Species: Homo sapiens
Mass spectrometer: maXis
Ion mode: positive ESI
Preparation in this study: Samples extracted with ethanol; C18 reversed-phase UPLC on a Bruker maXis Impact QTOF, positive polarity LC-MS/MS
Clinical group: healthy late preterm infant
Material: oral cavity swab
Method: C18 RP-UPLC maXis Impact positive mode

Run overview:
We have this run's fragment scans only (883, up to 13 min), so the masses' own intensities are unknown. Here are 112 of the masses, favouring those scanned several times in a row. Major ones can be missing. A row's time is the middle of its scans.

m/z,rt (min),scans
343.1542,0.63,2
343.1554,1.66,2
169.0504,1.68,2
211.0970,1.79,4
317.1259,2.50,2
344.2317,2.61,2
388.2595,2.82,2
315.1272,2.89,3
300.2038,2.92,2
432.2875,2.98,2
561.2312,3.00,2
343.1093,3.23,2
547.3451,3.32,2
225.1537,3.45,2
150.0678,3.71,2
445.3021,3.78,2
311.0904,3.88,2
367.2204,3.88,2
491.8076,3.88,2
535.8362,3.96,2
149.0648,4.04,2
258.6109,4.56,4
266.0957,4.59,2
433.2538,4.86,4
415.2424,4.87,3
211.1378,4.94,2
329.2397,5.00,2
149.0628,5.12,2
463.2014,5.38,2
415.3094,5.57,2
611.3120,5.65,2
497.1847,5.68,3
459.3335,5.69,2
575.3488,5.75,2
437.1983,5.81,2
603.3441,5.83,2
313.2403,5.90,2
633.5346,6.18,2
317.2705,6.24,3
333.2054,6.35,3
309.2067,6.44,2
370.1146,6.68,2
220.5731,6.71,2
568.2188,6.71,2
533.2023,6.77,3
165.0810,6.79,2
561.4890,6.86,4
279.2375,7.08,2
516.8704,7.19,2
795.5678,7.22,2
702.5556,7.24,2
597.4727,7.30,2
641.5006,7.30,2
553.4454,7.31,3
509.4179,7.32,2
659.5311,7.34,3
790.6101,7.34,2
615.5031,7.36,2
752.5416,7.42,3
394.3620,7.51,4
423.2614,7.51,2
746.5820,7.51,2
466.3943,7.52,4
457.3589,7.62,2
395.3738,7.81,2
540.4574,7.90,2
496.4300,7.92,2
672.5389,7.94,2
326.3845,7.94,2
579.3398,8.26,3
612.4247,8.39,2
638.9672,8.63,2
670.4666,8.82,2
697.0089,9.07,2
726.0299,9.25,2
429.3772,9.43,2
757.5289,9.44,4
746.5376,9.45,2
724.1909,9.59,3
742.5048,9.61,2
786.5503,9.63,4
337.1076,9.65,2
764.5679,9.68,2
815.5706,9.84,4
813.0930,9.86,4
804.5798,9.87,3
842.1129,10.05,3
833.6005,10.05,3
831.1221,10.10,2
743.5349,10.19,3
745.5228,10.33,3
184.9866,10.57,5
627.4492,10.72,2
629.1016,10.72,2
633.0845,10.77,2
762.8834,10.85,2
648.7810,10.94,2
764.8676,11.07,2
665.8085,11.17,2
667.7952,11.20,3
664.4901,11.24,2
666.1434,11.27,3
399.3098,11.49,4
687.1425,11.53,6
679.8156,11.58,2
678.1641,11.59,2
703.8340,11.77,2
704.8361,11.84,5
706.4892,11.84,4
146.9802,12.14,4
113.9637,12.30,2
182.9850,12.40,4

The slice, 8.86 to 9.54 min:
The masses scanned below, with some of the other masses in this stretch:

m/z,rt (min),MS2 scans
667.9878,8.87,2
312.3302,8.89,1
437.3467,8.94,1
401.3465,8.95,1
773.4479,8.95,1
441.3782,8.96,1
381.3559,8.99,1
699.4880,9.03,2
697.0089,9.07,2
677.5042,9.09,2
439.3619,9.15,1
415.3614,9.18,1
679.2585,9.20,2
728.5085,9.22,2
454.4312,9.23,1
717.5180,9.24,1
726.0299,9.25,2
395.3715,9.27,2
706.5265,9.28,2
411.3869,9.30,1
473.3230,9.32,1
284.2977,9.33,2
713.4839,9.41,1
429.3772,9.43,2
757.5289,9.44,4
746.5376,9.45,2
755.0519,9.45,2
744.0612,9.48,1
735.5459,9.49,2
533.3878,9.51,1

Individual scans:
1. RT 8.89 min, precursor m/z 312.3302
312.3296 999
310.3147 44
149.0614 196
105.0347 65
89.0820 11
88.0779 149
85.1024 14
Composition C20H42NO+; not identified further. This scan alone may not settle the call.

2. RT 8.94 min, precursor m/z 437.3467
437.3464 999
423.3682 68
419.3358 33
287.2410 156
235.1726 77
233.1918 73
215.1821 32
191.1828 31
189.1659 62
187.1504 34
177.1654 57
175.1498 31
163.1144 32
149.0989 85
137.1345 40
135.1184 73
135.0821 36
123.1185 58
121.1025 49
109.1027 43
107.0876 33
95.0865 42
Composition C30H45O2+; not identified further. (p = 0.90). Class: Prenol lipids. This scan alone may not settle the call.
Peak assignments:
- m/z 437.3464 C30H45O2+ precursor
- m/z 419.3358 C30H43O+ (H2O lost)
- m/z 287.2410 C20H31O+
- m/z 235.1726 C15H23O2+
- m/z 233.1918 C16H25O+
- m/z 215.1821 C16H23+
- m/z 189.1659 C14H21+
- m/z 187.1504 C14H19+
- m/z 177.1654 C13H21+
- m/z 175.1498 C13H19+
- m/z 137.1345 C10H17+
- m/z 135.1184 C10H15+
- m/z 135.0821 C9H11O+
- m/z 123.1185 C9H15+
- m/z 121.1025 C9H13+
- m/z 109.1027 C8H13+
- m/z 107.0876 C8H11+
- m/z 95.0865 C7H11+

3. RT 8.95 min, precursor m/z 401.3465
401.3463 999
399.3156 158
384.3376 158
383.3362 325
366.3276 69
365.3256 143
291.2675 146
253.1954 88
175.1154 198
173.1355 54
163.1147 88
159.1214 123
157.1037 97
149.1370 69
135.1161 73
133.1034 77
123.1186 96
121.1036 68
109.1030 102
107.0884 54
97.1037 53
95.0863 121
Ion C27H45O2+, likely [M+H]+ of C27H44O2; structure open. (p = 0.87). Class: Steroids and steroid derivatives. This scan alone may not settle the call.
Candidates for C27H44O2 [M+H]+, with the chance of each:
- 7-Oxocholesterol, CC(C)CCCC(C)C1CCC2C3C(=O)C=C4CC(O)CCC4(C)C3CCC12C: 46%
- CC(C)CCCC(C)C1CC(O)C2C3CC=C4CC(=O)CCC4(C)C3CCC12C: 9%
- CC(C)CCCC(C)C1CCC2C3=C(C(=O)CC21C)C1(C)CCC(O)CC1CC3: 5%
- CC(C)CCCC(C)C1CCC2C3C(=O)C=C4CCCC(O)C4(C)C3CCC12C: 3%
- other: 37%
Peak assignments:
- m/z 401.3463 C27H45O2+ precursor
- m/z 383.3362 C27H43O+ (H2O lost)
- m/z 365.3256 C27H41+ (2 H2O lost)
- m/z 291.2675 C20H35O+
- m/z 135.1161 C10H15+
- m/z 133.1034 C10H13+
- m/z 123.1186 C9H15+
- m/z 121.1036 C9H13+
- m/z 109.1030 C8H13+
- m/z 95.0863 C7H11+

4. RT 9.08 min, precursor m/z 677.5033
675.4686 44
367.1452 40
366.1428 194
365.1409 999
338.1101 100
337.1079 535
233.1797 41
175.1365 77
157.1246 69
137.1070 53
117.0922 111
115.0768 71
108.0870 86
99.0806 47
Ion formula probably C37H70N2NaO7+. This scan alone may not settle the call.

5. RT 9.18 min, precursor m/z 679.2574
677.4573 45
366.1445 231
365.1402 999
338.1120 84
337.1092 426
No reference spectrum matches. Ranked ion formulas (unconfirmed): C33H43O15+, score 0.33.

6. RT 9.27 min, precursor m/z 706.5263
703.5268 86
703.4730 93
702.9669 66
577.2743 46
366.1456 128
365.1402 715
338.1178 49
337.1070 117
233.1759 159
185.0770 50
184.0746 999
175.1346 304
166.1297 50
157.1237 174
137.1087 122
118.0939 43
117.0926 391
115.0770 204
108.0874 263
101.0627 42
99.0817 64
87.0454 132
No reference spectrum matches. Formula: undetermined. Small ions: 137.1087 C8H13N2+, 87.0454 C4H7O2+.

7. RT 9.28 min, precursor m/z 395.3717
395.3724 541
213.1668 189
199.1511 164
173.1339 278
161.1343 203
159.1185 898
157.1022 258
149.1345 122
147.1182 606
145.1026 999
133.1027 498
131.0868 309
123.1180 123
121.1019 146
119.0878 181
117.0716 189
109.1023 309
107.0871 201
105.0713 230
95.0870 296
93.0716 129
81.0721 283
Ion formula probably C29H47+. This scan alone may not settle the call. (p = 0.82).
Candidates, with the chance of each:
- Ikshusterol, CCC(CCC(C)C1CCC2C3C(O)C=C4CC(O)CCC4(C)C3CCC12C)C(C)C as [M+H-2H2O]+: 13%
- Stigmast-4-ene-3,6-diol, CCC(CCC(C)C1CCC2C3CC(O)C4=CC(O)CCC4(C)C3CCC12C)C(C)C as [M+H-2H2O]+: 3%
- CCC(CCC(C)C1CCC2C3C=CC4=CC=CCC4(C)C3CCC12C)C(C)C as [M+H]+: 3%
- other: 81%
Peak assignments:
- m/z 395.3724 C29H47+ precursor
- m/z 213.1668 C16H21+
- m/z 199.1511 C15H19+
- m/z 173.1339 C13H17+
- m/z 161.1343 C12H17+
- m/z 159.1185 C12H15+
- m/z 157.1022 C12H13+
- m/z 149.1345 C11H17+
- m/z 147.1182 C11H15+
- m/z 145.1026 C11H13+
- m/z 133.1027 C10H13+
- m/z 131.0868 C10H11+
- m/z 123.1180 C9H15+
- m/z 121.1019 C9H13+
- m/z 119.0878 C9H11+
- m/z 117.0716 C9H9+
- m/z 109.1023 C8H13+
- m/z 107.0871 C8H11+
- m/z 105.0713 C8H9+
- m/z 95.0870 C7H11+
- m/z 93.0716 C7H9+

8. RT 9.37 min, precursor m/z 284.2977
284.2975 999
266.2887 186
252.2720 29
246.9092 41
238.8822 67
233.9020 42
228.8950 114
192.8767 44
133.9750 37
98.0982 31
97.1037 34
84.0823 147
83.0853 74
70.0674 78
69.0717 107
Ion C18H38NO+, likely [M+H]+ of C18H37NO; structure open.

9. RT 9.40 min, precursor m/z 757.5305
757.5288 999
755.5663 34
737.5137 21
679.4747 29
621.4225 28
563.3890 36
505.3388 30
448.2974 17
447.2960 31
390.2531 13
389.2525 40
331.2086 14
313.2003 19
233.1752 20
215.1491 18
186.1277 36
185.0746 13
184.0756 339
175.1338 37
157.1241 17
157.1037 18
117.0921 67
Ion formula probably C42H75N2NaO6P+. Another ion of the same compound would help confirm this. (p = 0.82).
Peak assignments:
- m/z 757.5288 C42H75N2NaO6P+ precursor
- m/z 175.1338 C9H19O3+
- m/z 157.1241 C9H17O2+
- m/z 157.1037 C12H13+
- m/z 117.0921 C6H13O2+

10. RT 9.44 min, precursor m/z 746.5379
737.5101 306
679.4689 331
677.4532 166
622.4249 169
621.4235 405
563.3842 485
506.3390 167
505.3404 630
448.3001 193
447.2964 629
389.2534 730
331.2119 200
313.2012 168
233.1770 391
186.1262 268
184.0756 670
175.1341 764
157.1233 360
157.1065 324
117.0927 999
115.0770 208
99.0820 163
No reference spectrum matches. Ranked ion formulas (unconfirmed): C40H76NO11+, score 0.10.

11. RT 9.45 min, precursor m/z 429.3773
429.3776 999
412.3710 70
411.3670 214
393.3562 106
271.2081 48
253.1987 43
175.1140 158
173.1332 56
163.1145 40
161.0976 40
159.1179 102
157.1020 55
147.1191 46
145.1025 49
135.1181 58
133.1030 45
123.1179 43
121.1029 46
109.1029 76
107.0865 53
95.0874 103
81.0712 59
Tentatively CCC(CCC(C)C1CCC2C3C(=O)C=C4CC(O)CCC4(C)C3CCC12C)C(C)C or a related isomer (C29H48O2, [M+H]+). (p = 0.51). Class: Steroids and steroid derivatives.
Candidates for C29H48O2 [M+H]+, with the chance of each:
- CCC(CCC(C)C1CCC2C3C(=O)C=C4CC(O)CCC4(C)C3CCC12C)C(C)C: 24%
- 6alpha-hydroxystigmast-4-en-3-one, CCC(CCC(C)C1CCC2C3CC(O)C4=CC(=O)CCC4(C)C3CCC12C)C(C)C: 10%
- CCC(CCC(C)C1CCC2C3C(C=O)=C4CC(O)CCC4(C)C3CCC12C)C(C)C: 5%
- other: 61%
Peak assignments:
- m/z 429.3776 C29H49O2+ precursor
- m/z 411.3670 C29H47O+ (H2O lost)
- m/z 393.3562 C29H45+ (2 H2O lost)
- m/z 271.2081 C19H27O+
- m/z 175.1140 C12H15O+
- m/z 173.1332 C13H17+
- m/z 161.0976 C11H13O+
- m/z 159.1179 C12H15+
- m/z 157.1020 C12H13+
- m/z 147.1191 C11H15+
- m/z 145.1025 C11H13+
- m/z 135.1181 C10H15+
- m/z 133.1030 C10H13+
- m/z 123.1179 C9H15+
- m/z 121.1029 C9H13+
- m/z 109.1029 C8H13+
- m/z 107.0865 C8H11+
- m/z 95.0874 C7H11+
- m/z 81.0712 C6H9+

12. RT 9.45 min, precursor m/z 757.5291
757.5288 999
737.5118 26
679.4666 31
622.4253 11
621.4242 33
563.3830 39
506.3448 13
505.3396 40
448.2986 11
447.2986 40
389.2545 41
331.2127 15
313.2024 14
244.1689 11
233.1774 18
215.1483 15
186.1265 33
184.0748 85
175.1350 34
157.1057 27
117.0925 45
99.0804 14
Ion formula probably C42H75N2NaO6P+. Another ion of the same compound would help confirm this. (p = 0.87).
Peak assignments:
- m/z 757.5288 C42H75N2NaO6P+ precursor
- m/z 117.0925 C6H13O2+
- m/z 99.0804 C6H11O+

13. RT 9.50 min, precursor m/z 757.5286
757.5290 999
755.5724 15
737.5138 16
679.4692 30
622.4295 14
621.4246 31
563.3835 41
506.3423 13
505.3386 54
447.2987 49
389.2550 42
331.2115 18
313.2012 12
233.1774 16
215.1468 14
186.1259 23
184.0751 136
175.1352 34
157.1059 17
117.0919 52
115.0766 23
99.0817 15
Ion formula probably C42H75N2NaO6P+. Another ion of the same compound would help confirm this. (p = 0.87).
Peak assignments:
- m/z 757.5290 C42H75N2NaO6P+ precursor
- m/z 186.1259 C11H17NNa+
- m/z 117.0919 C6H13O2+
- m/z 115.0766 C6H11O2+
- m/z 99.0817 C6H11O+

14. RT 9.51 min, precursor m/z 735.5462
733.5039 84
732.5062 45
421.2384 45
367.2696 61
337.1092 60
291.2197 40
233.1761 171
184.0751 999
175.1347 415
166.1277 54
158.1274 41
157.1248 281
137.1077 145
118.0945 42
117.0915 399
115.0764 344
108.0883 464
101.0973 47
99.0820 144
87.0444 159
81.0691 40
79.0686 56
Ion formula probably C42H76N2O6P+. This scan alone may not settle the call. (p = 0.83).
Peak assignments:
- m/z 367.2696 C17H40N2O4P+
- m/z 157.1248 C9H17O2+
- m/z 117.0915 C6H13O2+
- m/z 115.0764 C6H11O2+
- m/z 101.0973 C6H13O+
- m/z 99.0820 C6H11O+
- m/z 87.0444 C4H7O2+

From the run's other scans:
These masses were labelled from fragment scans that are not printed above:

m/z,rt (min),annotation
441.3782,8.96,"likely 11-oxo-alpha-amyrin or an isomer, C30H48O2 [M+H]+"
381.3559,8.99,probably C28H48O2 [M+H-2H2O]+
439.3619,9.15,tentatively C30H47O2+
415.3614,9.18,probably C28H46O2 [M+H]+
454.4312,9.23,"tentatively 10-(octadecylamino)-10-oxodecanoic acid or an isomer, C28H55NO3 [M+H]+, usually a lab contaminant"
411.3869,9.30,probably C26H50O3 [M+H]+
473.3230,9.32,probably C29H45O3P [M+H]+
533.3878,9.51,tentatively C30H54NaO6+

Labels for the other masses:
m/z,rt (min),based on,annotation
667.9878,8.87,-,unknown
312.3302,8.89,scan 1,probably C20H42NO+
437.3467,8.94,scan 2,probably C30H45O2+
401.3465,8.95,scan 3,probably C27H44O2 [M+H]+
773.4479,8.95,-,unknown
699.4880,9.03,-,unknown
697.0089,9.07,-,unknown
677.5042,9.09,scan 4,tentatively C37H70N2NaO7+
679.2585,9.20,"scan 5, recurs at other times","unknown (perhaps background, or a peak's tail)"
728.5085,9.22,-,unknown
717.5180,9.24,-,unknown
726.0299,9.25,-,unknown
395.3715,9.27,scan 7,tentatively C29H47+
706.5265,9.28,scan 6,unknown
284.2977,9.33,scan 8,probably C18H37NO [M+H]+
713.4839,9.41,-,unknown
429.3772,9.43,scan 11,"tentatively CCC(CCC(C)C1CCC2C3C(=O)C=C4CC(O)CCC4(C)C3CCC12C)C(C)C or an isomer, C29H48O2 [M+H]+"
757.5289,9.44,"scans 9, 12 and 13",tentatively C42H75N2NaO6P+
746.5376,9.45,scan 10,unknown
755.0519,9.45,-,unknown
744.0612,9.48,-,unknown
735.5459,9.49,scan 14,tentatively C42H76N2O6P+